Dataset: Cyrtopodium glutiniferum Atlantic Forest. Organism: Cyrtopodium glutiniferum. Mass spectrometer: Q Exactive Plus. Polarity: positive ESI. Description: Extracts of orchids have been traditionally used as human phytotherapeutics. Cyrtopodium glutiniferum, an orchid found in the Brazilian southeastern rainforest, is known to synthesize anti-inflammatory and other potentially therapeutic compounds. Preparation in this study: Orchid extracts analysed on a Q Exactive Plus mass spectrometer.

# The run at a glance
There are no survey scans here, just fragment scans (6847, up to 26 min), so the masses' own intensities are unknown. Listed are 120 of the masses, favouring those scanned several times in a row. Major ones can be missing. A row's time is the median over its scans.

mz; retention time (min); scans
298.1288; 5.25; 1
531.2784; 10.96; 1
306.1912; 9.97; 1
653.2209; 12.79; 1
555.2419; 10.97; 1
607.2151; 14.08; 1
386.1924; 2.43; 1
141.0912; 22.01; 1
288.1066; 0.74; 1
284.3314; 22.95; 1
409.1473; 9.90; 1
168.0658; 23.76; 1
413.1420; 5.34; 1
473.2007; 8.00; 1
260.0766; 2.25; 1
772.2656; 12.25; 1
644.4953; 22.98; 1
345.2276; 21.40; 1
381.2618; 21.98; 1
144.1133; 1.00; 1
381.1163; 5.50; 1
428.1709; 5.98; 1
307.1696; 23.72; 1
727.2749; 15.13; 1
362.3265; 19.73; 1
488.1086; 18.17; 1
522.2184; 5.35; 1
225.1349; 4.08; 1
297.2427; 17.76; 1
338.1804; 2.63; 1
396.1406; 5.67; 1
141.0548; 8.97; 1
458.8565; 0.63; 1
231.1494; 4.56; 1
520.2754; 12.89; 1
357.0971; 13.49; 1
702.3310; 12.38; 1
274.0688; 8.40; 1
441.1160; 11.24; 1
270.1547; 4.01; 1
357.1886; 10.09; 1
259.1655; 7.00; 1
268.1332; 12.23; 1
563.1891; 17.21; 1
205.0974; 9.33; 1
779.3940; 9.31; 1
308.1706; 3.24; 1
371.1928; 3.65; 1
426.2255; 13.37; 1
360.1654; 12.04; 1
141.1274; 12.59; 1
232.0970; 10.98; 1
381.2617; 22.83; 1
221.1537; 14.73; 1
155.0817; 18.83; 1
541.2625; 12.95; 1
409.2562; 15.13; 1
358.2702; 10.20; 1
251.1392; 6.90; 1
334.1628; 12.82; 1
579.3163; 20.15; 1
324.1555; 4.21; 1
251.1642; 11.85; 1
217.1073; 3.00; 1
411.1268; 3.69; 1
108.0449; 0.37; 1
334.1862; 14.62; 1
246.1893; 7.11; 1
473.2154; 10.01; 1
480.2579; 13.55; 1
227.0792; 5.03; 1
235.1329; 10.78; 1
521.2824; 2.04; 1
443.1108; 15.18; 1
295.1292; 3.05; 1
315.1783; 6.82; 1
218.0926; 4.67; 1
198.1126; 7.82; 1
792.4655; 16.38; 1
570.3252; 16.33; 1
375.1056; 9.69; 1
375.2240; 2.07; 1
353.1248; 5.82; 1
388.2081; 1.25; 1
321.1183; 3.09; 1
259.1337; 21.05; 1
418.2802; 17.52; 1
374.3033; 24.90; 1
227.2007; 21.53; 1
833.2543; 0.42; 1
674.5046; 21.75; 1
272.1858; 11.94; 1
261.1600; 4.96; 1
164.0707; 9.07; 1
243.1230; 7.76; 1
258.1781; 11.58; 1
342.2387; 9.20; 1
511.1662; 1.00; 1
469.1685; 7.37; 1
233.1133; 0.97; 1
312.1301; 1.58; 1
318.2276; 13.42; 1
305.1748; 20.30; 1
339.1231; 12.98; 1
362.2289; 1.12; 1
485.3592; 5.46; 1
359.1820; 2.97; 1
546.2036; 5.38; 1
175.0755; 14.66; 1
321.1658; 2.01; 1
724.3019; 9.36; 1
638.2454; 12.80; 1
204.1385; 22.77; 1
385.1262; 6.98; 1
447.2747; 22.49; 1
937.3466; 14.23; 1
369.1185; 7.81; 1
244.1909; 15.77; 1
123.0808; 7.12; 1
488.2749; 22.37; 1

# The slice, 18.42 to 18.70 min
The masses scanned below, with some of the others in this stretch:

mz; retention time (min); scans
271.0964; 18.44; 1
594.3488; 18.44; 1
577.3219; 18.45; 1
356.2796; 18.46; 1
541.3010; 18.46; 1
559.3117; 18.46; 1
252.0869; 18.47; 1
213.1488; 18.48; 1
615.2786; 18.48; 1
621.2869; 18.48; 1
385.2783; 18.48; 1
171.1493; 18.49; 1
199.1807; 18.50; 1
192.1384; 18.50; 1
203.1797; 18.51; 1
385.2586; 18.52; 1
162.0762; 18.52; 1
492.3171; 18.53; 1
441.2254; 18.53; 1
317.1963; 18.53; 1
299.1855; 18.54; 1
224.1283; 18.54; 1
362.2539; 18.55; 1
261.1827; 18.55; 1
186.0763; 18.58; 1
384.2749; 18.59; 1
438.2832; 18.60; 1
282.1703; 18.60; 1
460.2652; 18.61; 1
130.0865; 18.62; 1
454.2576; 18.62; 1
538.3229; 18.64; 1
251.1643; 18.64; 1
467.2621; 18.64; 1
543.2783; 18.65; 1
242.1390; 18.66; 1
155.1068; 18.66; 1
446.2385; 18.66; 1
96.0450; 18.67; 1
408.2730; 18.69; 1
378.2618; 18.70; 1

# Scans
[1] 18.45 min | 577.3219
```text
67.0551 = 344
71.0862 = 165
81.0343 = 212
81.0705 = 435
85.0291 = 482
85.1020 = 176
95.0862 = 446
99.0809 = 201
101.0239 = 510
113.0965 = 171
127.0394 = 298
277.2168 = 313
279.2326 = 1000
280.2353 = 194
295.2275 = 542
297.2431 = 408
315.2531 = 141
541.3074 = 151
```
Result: The ion is C28H49O12+. Estimated probability 0.94.
Peak formulas, by exact mass: 67.0551 = C5H7+; 71.0862 = C5H11+; 81.0343 = C5H5O+; 81.0705 = C6H9+; 85.0291 = C4H5O2+; 85.1020 = C6H13+; 95.0862 = C7H11+; 99.0809 = C6H11O+; 101.0239 = C4H5O3+; 113.0965 = C7H13O+; 127.0394 = C6H7O3+; 277.2168 = C18H29O2+; 279.2326 = C18H31O2+; 295.2275 = C18H31O3+; 297.2431 = C18H33O3+

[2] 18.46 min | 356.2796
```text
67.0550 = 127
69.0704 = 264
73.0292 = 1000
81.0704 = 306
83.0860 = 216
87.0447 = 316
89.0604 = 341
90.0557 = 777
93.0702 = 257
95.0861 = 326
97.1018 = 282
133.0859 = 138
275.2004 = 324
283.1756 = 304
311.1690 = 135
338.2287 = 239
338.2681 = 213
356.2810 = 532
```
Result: The ion is C20H38NO4+. Estimated probability 0.99.
Peak formulas, by exact mass: 67.0550 = C5H7+; 69.0704 = C5H9+; 73.0292 = C3H5O2+; 81.0704 = C6H9+; 83.0860 = C6H11+; 87.0447 = C4H7O2+; 90.0557 = C3H8NO2+; 93.0702 = C7H9+; 95.0861 = C7H11+; 97.1018 = C7H13+; 356.2810 = C20H38NO4+ (precursor)

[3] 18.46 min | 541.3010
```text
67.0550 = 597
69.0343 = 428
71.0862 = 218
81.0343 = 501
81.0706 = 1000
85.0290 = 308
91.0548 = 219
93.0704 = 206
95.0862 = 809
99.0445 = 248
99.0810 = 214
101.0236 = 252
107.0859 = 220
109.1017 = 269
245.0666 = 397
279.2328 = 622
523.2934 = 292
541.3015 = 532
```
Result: The ion is C28H45O10+. Estimated probability 0.98.
Peak formulas, by exact mass: 67.0550 = C5H7+; 69.0343 = C4H5O+; 71.0862 = C5H11+; 81.0343 = C5H5O+; 81.0706 = C6H9+; 85.0290 = C4H5O2+; 91.0548 = C7H7+; 93.0704 = C7H9+; 95.0862 = C7H11+; 99.0445 = C5H7O2+; 99.0810 = C6H11O+; 101.0236 = C4H5O3+; 107.0859 = C8H11+; 109.1017 = C8H13+; 245.0666 = C10H13O7+; 279.2328 = C18H31O2+; 523.2934 = C28H43O9+; 541.3015 = C28H45O10+ (precursor)

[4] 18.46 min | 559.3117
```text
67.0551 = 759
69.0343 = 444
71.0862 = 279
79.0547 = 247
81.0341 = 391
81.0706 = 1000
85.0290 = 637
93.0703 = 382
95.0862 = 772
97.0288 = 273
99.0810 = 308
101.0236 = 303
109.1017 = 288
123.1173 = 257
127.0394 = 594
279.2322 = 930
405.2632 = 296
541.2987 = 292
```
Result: The ion is C28H47O11+. Estimated probability 0.96.
Peak formulas, by exact mass: 67.0551 = C5H7+; 69.0343 = C4H5O+; 71.0862 = C5H11+; 79.0547 = C6H7+; 81.0341 = C5H5O+; 81.0706 = C6H9+; 85.0290 = C4H5O2+; 93.0703 = C7H9+; 95.0862 = C7H11+; 97.0288 = C5H5O2+; 99.0810 = C6H11O+; 101.0236 = C4H5O3+; 109.1017 = C8H13+; 123.1173 = C9H15+; 127.0394 = C6H7O3+; 279.2322 = C18H31O2+

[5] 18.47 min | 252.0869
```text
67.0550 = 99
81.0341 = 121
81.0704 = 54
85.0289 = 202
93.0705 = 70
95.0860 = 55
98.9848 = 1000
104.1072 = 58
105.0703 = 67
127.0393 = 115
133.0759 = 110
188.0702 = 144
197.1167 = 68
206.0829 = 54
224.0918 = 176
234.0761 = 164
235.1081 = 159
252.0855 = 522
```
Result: Neutral losses: H2O to 234.0761, CO to 224.0918. Fragments with one fitting formula: 127.0393 C6H7O3+, 105.0703 C8H9+, 95.0860 C7H11+, 93.0705 C7H9+, 85.0289 C4H5O2+, 81.0704 C6H9+, 81.0341 C5H5O+.

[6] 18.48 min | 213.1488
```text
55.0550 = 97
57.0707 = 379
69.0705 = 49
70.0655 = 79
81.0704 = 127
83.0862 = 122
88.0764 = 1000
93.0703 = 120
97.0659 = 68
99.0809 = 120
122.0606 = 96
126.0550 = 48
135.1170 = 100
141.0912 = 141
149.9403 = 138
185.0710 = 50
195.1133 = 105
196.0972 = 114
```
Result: Likely formula C12H20O3 ([M+H]+, ion C12H21O3+).

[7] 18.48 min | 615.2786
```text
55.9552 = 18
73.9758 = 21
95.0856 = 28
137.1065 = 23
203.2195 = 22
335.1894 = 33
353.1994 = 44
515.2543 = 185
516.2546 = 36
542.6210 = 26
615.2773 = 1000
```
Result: Tentative composition C28H48KO12+. This ion alone may not settle the call.

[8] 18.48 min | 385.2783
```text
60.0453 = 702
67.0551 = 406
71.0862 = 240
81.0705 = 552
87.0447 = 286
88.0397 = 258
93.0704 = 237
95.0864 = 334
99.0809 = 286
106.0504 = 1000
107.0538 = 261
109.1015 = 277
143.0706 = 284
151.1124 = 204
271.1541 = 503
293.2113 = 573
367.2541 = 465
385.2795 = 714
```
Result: Tentative composition C21H38NO5+. What was isolated is the M+1 isotope of that ion. Estimated probability 0.52.

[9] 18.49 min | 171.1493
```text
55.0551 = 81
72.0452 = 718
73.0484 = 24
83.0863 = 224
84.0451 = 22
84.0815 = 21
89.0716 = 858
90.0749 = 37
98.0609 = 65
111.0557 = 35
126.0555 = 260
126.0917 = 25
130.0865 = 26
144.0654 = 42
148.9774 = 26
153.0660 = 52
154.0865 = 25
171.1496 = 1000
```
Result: Tentatively 3-Cyclohexyl-1,1-dimethylurea, CN(C)C(=O)NC1CCCCC1 or a related isomer (C9H18N2O, [M+H]+). Estimated probability 0.52.
Peak formulas, by exact mass: 55.0551 = C4H7+; 72.0452 = C3H6NO+; 83.0863 = C6H11+; 89.0716 = C3H9N2O+; 98.0609 = C5H8NO+; 171.1496 = C9H19N2O+ (precursor)
Candidates for C9H18N2O [M+H]+, with the chance of each: 3-Cyclohexyl-1,1-dimethylurea, CN(C)C(=O)NC1CCCCC1 (26%); other (74%)

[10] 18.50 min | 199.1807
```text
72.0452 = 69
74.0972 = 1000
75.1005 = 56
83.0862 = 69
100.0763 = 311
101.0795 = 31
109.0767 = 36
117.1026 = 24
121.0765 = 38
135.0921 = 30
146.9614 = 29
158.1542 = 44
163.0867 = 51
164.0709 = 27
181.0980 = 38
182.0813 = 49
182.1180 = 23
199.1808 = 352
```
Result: Likely formula C11H22N2O ([M+H]+, ion C11H23N2O+). Estimated probability 0.98. Class: Organic carbonic acids and derivatives.
Peak formulas, by exact mass: 72.0452 = C3H6NO+; 74.0972 = C4H12N+; 83.0862 = C6H11+; 100.0763 = C5H10NO+; 158.1542 = C9H20NO+; 199.1808 = C11H23N2O+ (precursor)
Candidates for C11H22N2O [M+H]+, with the chance of each: 3-cyclohexyl-1,1-diethylurea, CCN(CC)C(=O)NC1CCCCC1 (17%); 3-(cyclopentylmethyl)-1,1-diethylurea, CCN(CC)C(=O)NCC1CCCC1 (5%); other (78%)

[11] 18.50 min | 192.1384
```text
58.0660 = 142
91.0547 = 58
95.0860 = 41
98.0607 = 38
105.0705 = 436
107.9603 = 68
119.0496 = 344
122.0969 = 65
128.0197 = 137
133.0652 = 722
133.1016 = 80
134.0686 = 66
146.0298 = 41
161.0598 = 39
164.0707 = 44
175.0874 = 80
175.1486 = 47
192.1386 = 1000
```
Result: The ion is C12H18NO+. Estimated probability 0.99.
Peak formulas, by exact mass: 58.0660 = C3H8N+; 91.0547 = C7H7+; 95.0860 = C7H11+; 98.0607 = C5H8NO+; 105.0705 = C8H9+; 119.0496 = C8H7O+; 122.0969 = C8H12N+; 133.0652 = C9H9O+; 133.1016 = C10H13+; 192.1386 = C12H18NO+ (precursor)

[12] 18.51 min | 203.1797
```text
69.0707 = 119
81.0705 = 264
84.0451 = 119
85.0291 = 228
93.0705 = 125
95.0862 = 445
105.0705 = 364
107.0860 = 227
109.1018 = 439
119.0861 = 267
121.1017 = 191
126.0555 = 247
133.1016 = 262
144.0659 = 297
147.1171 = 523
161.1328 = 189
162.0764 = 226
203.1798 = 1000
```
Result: The ion is C15H23+. Estimated probability 1.00.
Peak formulas, by exact mass: 69.0707 = C5H9+; 81.0705 = C6H9+; 93.0705 = C7H9+; 95.0862 = C7H11+; 105.0705 = C8H9+; 107.0860 = C8H11+; 109.1018 = C8H13+; 119.0861 = C9H11+; 121.1017 = C9H13+; 133.1016 = C10H13+; 147.1171 = C11H15+; 161.1328 = C12H17+; 203.1798 = C15H23+ (precursor)

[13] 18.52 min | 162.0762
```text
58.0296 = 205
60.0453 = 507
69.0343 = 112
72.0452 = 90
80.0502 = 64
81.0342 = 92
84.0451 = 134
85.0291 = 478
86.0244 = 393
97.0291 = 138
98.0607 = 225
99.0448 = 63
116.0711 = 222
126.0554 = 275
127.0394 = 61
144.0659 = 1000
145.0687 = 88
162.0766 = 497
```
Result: The ion is C6H12NO4+. Estimated probability 1.00.
Peak formulas, by exact mass: 58.0296 = C2H4NO+; 60.0453 = C2H6NO+; 69.0343 = C4H5O+; 72.0452 = C3H6NO+; 80.0502 = C5H6N+; 81.0342 = C5H5O+; 84.0451 = C4H6NO+; 85.0291 = C4H5O2+; 86.0244 = C3H4NO2+; 97.0291 = C5H5O2+; 98.0607 = C5H8NO+; 99.0448 = C5H7O2+; 116.0711 = C5H10NO2+; 126.0554 = C6H8NO2+; 127.0394 = C6H7O3+; 144.0659 = C6H10NO3+; 162.0766 = C6H12NO4+ (precursor)
Candidates, with the chance of each: 2-amino-3,4,5,6-tetrahydroxyhexanal, NC(C=O)C(O)C(O)C(O)CO as [M+H-H2O]+ (11%); Glucosamine, NC1C(O)OC(CO)C(O)C1O as [M+H-H2O]+ (5%); 3-amino-2,3-dideoxy-scyllo-inosose, NC1CC(=O)C(O)C(O)C1O as [M+H]+ (3%); other (81%)

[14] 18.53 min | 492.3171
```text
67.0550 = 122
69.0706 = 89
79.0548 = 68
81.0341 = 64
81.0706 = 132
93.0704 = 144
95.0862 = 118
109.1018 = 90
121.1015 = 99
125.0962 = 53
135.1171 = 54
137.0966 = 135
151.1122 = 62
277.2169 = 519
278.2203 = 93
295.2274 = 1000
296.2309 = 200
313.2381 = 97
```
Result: Likely formula C24H42O9 ([M+NH4]+, ion C24H46NO9+). Estimated probability 0.94. Class: Fatty Acyls.
Peak formulas, by exact mass: 67.0550 = C5H7+; 69.0706 = C5H9+; 79.0548 = C6H7+; 81.0341 = C5H5O+; 81.0706 = C6H9+; 93.0704 = C7H9+; 95.0862 = C7H11+; 109.1018 = C8H13+; 121.1015 = C9H13+; 125.0962 = C8H13O+; 135.1171 = C10H15+; 137.0966 = C9H13O+; 151.1122 = C10H15O+; 295.2274 = C18H31O3+; 313.2381 = C18H33O4+

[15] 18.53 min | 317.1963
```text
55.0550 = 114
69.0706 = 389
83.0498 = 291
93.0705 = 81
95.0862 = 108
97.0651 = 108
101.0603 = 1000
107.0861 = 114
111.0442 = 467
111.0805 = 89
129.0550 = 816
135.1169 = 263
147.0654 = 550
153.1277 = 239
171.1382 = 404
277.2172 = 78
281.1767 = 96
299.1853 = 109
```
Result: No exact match. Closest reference: 3-hydroxydecanoyl glutamic acid, CCCCCCCC(O)CC(=O)NC(CCC(=O)O)C(=O)O ([M+H]+ 318.1911), shifted by -0.9952 (+CH -N). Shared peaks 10, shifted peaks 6. Ion C16H29O6+, neutral C16H28O6. The link is tentative.
Peak formulas, by exact mass: 55.0550 = C4H7+; 69.0706 = C5H9+; 83.0498 = C5H7O+; 93.0705 = C7H9+; 95.0862 = C7H11+; 97.0651 = C6H9O+; 101.0603 = C5H9O2+; 107.0861 = C8H11+; 129.0550 = C6H9O3+; 135.1169 = C10H15+; 147.0654 = C6H11O4+; 153.1277 = C10H17O+; 281.1767 = C16H25O4+

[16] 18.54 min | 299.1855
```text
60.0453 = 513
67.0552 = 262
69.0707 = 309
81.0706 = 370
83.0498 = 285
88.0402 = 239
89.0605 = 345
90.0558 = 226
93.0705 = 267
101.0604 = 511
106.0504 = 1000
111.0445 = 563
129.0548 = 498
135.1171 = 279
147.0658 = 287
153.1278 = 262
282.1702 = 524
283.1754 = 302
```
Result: Elutes with scan 15, and together they fit one molecule, C16H28O6, as [M+H]+ there and [M+H-H2O]+ here. So this ion is probably C16H27O5+.
Peak formulas, by exact mass: 67.0552 = C5H7+; 69.0707 = C5H9+; 81.0706 = C6H9+; 83.0498 = C5H7O+; 89.0605 = C4H9O2+; 93.0705 = C7H9+; 101.0604 = C5H9O2+; 111.0445 = C6H7O2+; 129.0548 = C6H9O3+; 135.1171 = C10H15+; 147.0658 = C6H11O4+; 153.1278 = C10H17O+

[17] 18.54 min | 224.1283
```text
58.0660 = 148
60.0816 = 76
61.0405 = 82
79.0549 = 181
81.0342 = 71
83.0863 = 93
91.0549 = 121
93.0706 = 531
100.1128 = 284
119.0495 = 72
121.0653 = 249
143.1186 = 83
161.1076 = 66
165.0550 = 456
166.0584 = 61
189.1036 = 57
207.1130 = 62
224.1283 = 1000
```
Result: The ion is C12H18NO3+. Estimated probability 1.00.
Peak formulas, by exact mass: 58.0660 = C3H8N+; 60.0816 = C3H10N+; 79.0549 = C6H7+; 81.0342 = C5H5O+; 83.0863 = C6H11+; 91.0549 = C7H7+; 93.0706 = C7H9+; 100.1128 = C6H14N+; 119.0495 = C8H7O+; 121.0653 = C8H9O+; 165.0550 = C9H9O3+; 224.1283 = C12H18NO3+ (precursor)
Candidates for C12H18NO3 [M]+, with the chance of each: tyrosine betaine, C[N+](C)(C)C(Cc1ccc(O)cc1)C(=O)O (10%); C[N+](C)(C)CC(OC(=O)O)c1ccccc1 (in silico) (5%); other (85%)

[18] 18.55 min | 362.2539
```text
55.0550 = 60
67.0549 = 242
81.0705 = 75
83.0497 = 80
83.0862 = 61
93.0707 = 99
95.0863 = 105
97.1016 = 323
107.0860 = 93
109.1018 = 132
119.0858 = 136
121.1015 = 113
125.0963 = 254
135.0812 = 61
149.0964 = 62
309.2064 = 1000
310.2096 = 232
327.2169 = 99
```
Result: Likely formula C18H32O6 ([M+NH4]+, ion C18H36NO6+). Estimated probability 0.90.
Peak formulas, by exact mass: 55.0550 = C4H7+; 67.0549 = C5H7+; 81.0705 = C6H9+; 83.0497 = C5H7O+; 83.0862 = C6H11+; 93.0707 = C7H9+; 95.0863 = C7H11+; 97.1016 = C7H13+; 107.0860 = C8H11+; 109.1018 = C8H13+; 119.0858 = C9H11+; 121.1015 = C9H13+; 125.0963 = C8H13O+; 135.0812 = C9H11O+; 149.0964 = C10H13O+; 309.2064 = C18H29O4+

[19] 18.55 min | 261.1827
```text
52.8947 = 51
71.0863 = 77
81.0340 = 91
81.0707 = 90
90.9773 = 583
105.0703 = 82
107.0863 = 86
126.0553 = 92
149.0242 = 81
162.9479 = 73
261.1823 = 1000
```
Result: Fragments with one fitting formula: 107.0863 C8H11+, 81.0707 C6H9+, 81.0340 C5H5O+, 71.0863 C5H11+.

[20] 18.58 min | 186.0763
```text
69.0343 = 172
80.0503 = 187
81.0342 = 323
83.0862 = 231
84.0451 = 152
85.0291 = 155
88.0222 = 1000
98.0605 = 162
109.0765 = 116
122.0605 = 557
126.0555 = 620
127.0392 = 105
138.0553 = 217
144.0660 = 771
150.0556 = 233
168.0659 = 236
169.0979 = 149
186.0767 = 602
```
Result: The ion is C8H12NO4+. Estimated probability 1.00.
Peak formulas, by exact mass: 69.0343 = C4H5O+; 80.0503 = C5H6N+; 81.0342 = C5H5O+; 83.0862 = C6H11+; 84.0451 = C4H6NO+; 85.0291 = C4H5O2+; 98.0605 = C5H8NO+; 122.0605 = C7H8NO+; 126.0555 = C6H8NO2+; 127.0392 = C6H7O3+; 138.0553 = C7H8NO2+; 144.0660 = C6H10NO3+; 150.0556 = C8H8NO2+; 168.0659 = C8H10NO3+; 186.0767 = C8H12NO4+ (precursor)
Candidates, with the chance of each: N-Acetyl-D-Mannosamine, CC(=O)NC(C=O)C(O)C(O)C(O)CO as [M+H-2H2O]+ (22%); 2-Acetamidoglucal, CC(=O)NC1=COC(CO)C(O)C1O as [M+H-H2O]+ (6%); CC(=O)NC1C2OCC(O2)C(O)C1O as [M+H-H2O]+ (4%); other (68%)

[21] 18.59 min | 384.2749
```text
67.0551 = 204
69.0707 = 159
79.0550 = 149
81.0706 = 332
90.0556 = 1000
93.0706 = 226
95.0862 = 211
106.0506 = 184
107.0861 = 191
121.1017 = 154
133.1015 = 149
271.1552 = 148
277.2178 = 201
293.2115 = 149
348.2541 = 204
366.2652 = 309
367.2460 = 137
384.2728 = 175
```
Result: The ion is C21H38NO5+. Estimated probability 1.00. Class: Carboxylic acids and derivatives.
Peak formulas, by exact mass: 67.0551 = C5H7+; 69.0707 = C5H9+; 79.0550 = C6H7+; 81.0706 = C6H9+; 90.0556 = C3H8NO2+; 93.0706 = C7H9+; 95.0862 = C7H11+; 106.0506 = C3H8NO3+; 107.0861 = C8H11+; 121.1017 = C9H13+; 133.1015 = C10H13+; 271.1552 = C14H23O5+; 277.2178 = C18H29O2+; 293.2115 = C18H29O3+; 348.2541 = C21H34NO3+; 366.2652 = C21H36NO4+; 384.2728 = C21H38NO5+ (precursor)

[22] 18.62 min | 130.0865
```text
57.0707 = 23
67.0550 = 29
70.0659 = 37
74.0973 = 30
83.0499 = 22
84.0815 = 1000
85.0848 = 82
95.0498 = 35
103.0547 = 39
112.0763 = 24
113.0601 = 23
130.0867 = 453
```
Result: Likely formula C6H11NO2 ([M+H]+, ion C6H12NO2+). Estimated probability 0.91.
Peak formulas, by exact mass: 84.0815 = C5H10N+; 130.0867 = C6H12NO2+ (precursor)

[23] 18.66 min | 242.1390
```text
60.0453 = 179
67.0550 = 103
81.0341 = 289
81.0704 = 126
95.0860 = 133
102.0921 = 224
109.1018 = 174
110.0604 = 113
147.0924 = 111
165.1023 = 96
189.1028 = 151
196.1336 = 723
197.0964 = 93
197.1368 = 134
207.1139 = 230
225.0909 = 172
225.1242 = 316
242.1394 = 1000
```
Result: The ion is C12H20NO4+. Estimated probability 0.95.
Peak formulas, by exact mass: 60.0453 = C2H6NO+; 67.0550 = C5H7+; 81.0341 = C5H5O+; 81.0704 = C6H9+; 95.0860 = C7H11+; 102.0921 = C5H12NO+; 109.1018 = C8H13+; 110.0604 = C6H8NO+; 196.1336 = C11H18NO2+; 242.1394 = C12H20NO4+ (precursor)

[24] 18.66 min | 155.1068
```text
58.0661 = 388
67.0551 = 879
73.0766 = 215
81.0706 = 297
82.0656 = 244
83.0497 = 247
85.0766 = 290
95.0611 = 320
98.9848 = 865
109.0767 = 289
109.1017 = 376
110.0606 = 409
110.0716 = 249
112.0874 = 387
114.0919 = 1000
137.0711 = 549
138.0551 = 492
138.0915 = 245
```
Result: Neutral losses: CH2O2 to 109.1017. Fragments with one fitting formula: 114.0919 C6H12NO+, 112.0874 C5H10N3+, 110.0716 C5H8N3+, 110.0606 C6H8NO+, 109.1017 C8H13+, 109.0767 C6H9N2+, 95.0611 C5H7N2+, 85.0766 C4H9N2+, 83.0497 C5H7O+, 82.0656 C5H8N+, 81.0706 C6H9+. Often a marker: 110.0716 (histidine immonium); isomers are possible.

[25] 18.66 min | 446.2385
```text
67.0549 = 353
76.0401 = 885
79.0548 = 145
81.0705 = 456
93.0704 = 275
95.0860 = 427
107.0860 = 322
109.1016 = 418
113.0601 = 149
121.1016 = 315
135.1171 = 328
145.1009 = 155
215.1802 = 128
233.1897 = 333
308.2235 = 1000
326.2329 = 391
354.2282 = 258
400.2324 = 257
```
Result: Ranked ion formulas (unconfirmed): C21H36NO9+, score 0.83. Assuming C21H36NO9+: fragments: 354.2282 C19H32NO5+, 308.2235 C18H30NO3+, 215.1802 C16H23+, 145.1009 C11H13+, 135.1171 C10H15+, 121.1016 C9H13+, 113.0601 C6H9O2+, 109.1016 C8H13+, 107.0860 C8H11+, 95.0860 C7H11+, 93.0704 C7H9+, 81.0705 C6H9+, 79.0548 C6H7+, 76.0401 C2H6NO2+, 67.0549 C5H7+.

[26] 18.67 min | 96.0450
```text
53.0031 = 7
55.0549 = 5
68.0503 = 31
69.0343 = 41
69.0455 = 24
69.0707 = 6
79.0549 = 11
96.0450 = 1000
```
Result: Neutral losses: HCN to 69.0343, CO to 68.0503.

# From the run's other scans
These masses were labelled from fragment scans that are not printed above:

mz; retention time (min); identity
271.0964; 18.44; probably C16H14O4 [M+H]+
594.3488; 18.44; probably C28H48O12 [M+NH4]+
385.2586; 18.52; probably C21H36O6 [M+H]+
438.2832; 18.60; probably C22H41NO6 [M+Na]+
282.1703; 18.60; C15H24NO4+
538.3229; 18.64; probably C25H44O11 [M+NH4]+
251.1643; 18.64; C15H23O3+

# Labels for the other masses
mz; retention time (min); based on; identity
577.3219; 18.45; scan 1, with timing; probably [M+H]+ of the molecule that gives 594.3488 (C28H48O12)
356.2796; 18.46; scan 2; C20H38NO4+
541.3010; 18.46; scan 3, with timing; probably [M+H-2H2O]+ of the molecule that gives 594.3488 (C28H48O12)
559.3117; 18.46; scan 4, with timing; probably [M+H-H2O]+ of the molecule that gives 594.3488 (C28H48O12)
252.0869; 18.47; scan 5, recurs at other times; unlabelled (perhaps background, or a peak's tail)
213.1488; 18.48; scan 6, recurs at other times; probably C12H20O3 [M+H]+ (perhaps background, or a peak's tail)
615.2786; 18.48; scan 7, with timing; probably [M+K]+ of the molecule that gives 594.3488 (C28H48O12)
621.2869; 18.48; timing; probably [M+2Na-H]+ of the molecule that gives 594.3488 (C28H48O12)
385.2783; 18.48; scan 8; perhaps an isotope peak of C21H38NO5+
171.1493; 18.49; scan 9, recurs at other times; tentatively 3-Cyclohexyl-1,1-dimethylurea or an isomer, C9H18N2O [M+H]+ (perhaps background, or a peak's tail)
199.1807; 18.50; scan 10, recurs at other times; probably C11H22N2O [M+H]+ (perhaps background, or a peak's tail)
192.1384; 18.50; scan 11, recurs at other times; C12H18NO+ (perhaps background, or a peak's tail)
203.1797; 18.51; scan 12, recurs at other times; C15H23+ (perhaps background, or a peak's tail)
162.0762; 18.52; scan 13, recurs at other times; C6H12NO4+ (perhaps background, or a peak's tail)
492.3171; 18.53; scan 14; probably C24H42O9 [M+NH4]+
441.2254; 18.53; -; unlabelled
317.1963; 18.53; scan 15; probably C16H28O6 [M+H]+
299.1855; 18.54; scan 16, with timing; probably [M+H-H2O]+ of the molecule that gives 317.1963 (C16H28O6)
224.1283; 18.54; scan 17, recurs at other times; C12H18NO3+ (perhaps background, or a peak's tail)
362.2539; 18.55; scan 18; probably C18H32O6 [M+NH4]+
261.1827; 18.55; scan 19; unlabelled
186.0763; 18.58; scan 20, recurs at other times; C8H12NO4+ (perhaps background, or a peak's tail)
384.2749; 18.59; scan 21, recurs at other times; C21H38NO5+ (perhaps background, or a peak's tail)
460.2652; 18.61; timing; probably [M+2Na-H]+ of the molecule that gives 438.2832 (C22H41NO6)
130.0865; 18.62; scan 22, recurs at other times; probably C6H11NO2 [M+H]+ (perhaps background, or a peak's tail)
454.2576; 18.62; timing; probably [M+K]+ of the molecule that gives 438.2832 (C22H41NO6)
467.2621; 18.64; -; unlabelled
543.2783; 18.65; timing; probably [M+Na]+ of the molecule that gives 538.3229 (C25H44O11)
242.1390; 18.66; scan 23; C12H20NO4+
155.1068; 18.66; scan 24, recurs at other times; unlabelled (perhaps background, or a peak's tail)
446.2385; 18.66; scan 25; unlabelled
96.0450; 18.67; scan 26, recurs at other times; unlabelled (perhaps background, or a peak's tail)
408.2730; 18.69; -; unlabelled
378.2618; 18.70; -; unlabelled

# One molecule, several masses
- At 18.44 min, 6 masses probably come from one molecule, C28H48O12: 594.3488 [M+NH4]+, 577.3219 [M+H]+, 615.2786 [M+K]+, 559.3117 [M+H-H2O]+, 541.3010 [M+H-2H2O]+ and 621.2869 [M+2Na-H]+.
- At 18.53 min, 2 masses probably come from one molecule, C16H28O6: 317.1963 [M+H]+ and 299.1855 [M+H-H2O]+.
- At 18.60 min, 3 masses probably come from one molecule, C22H41NO6: 438.2832 [M+Na]+, 454.2576 [M+K]+ and 460.2652 [M+2Na-H]+.
- At 18.64 min, 2 masses probably come from one molecule, C25H44O11: 538.3229 [M+NH4]+ and 543.2783 [M+Na]+.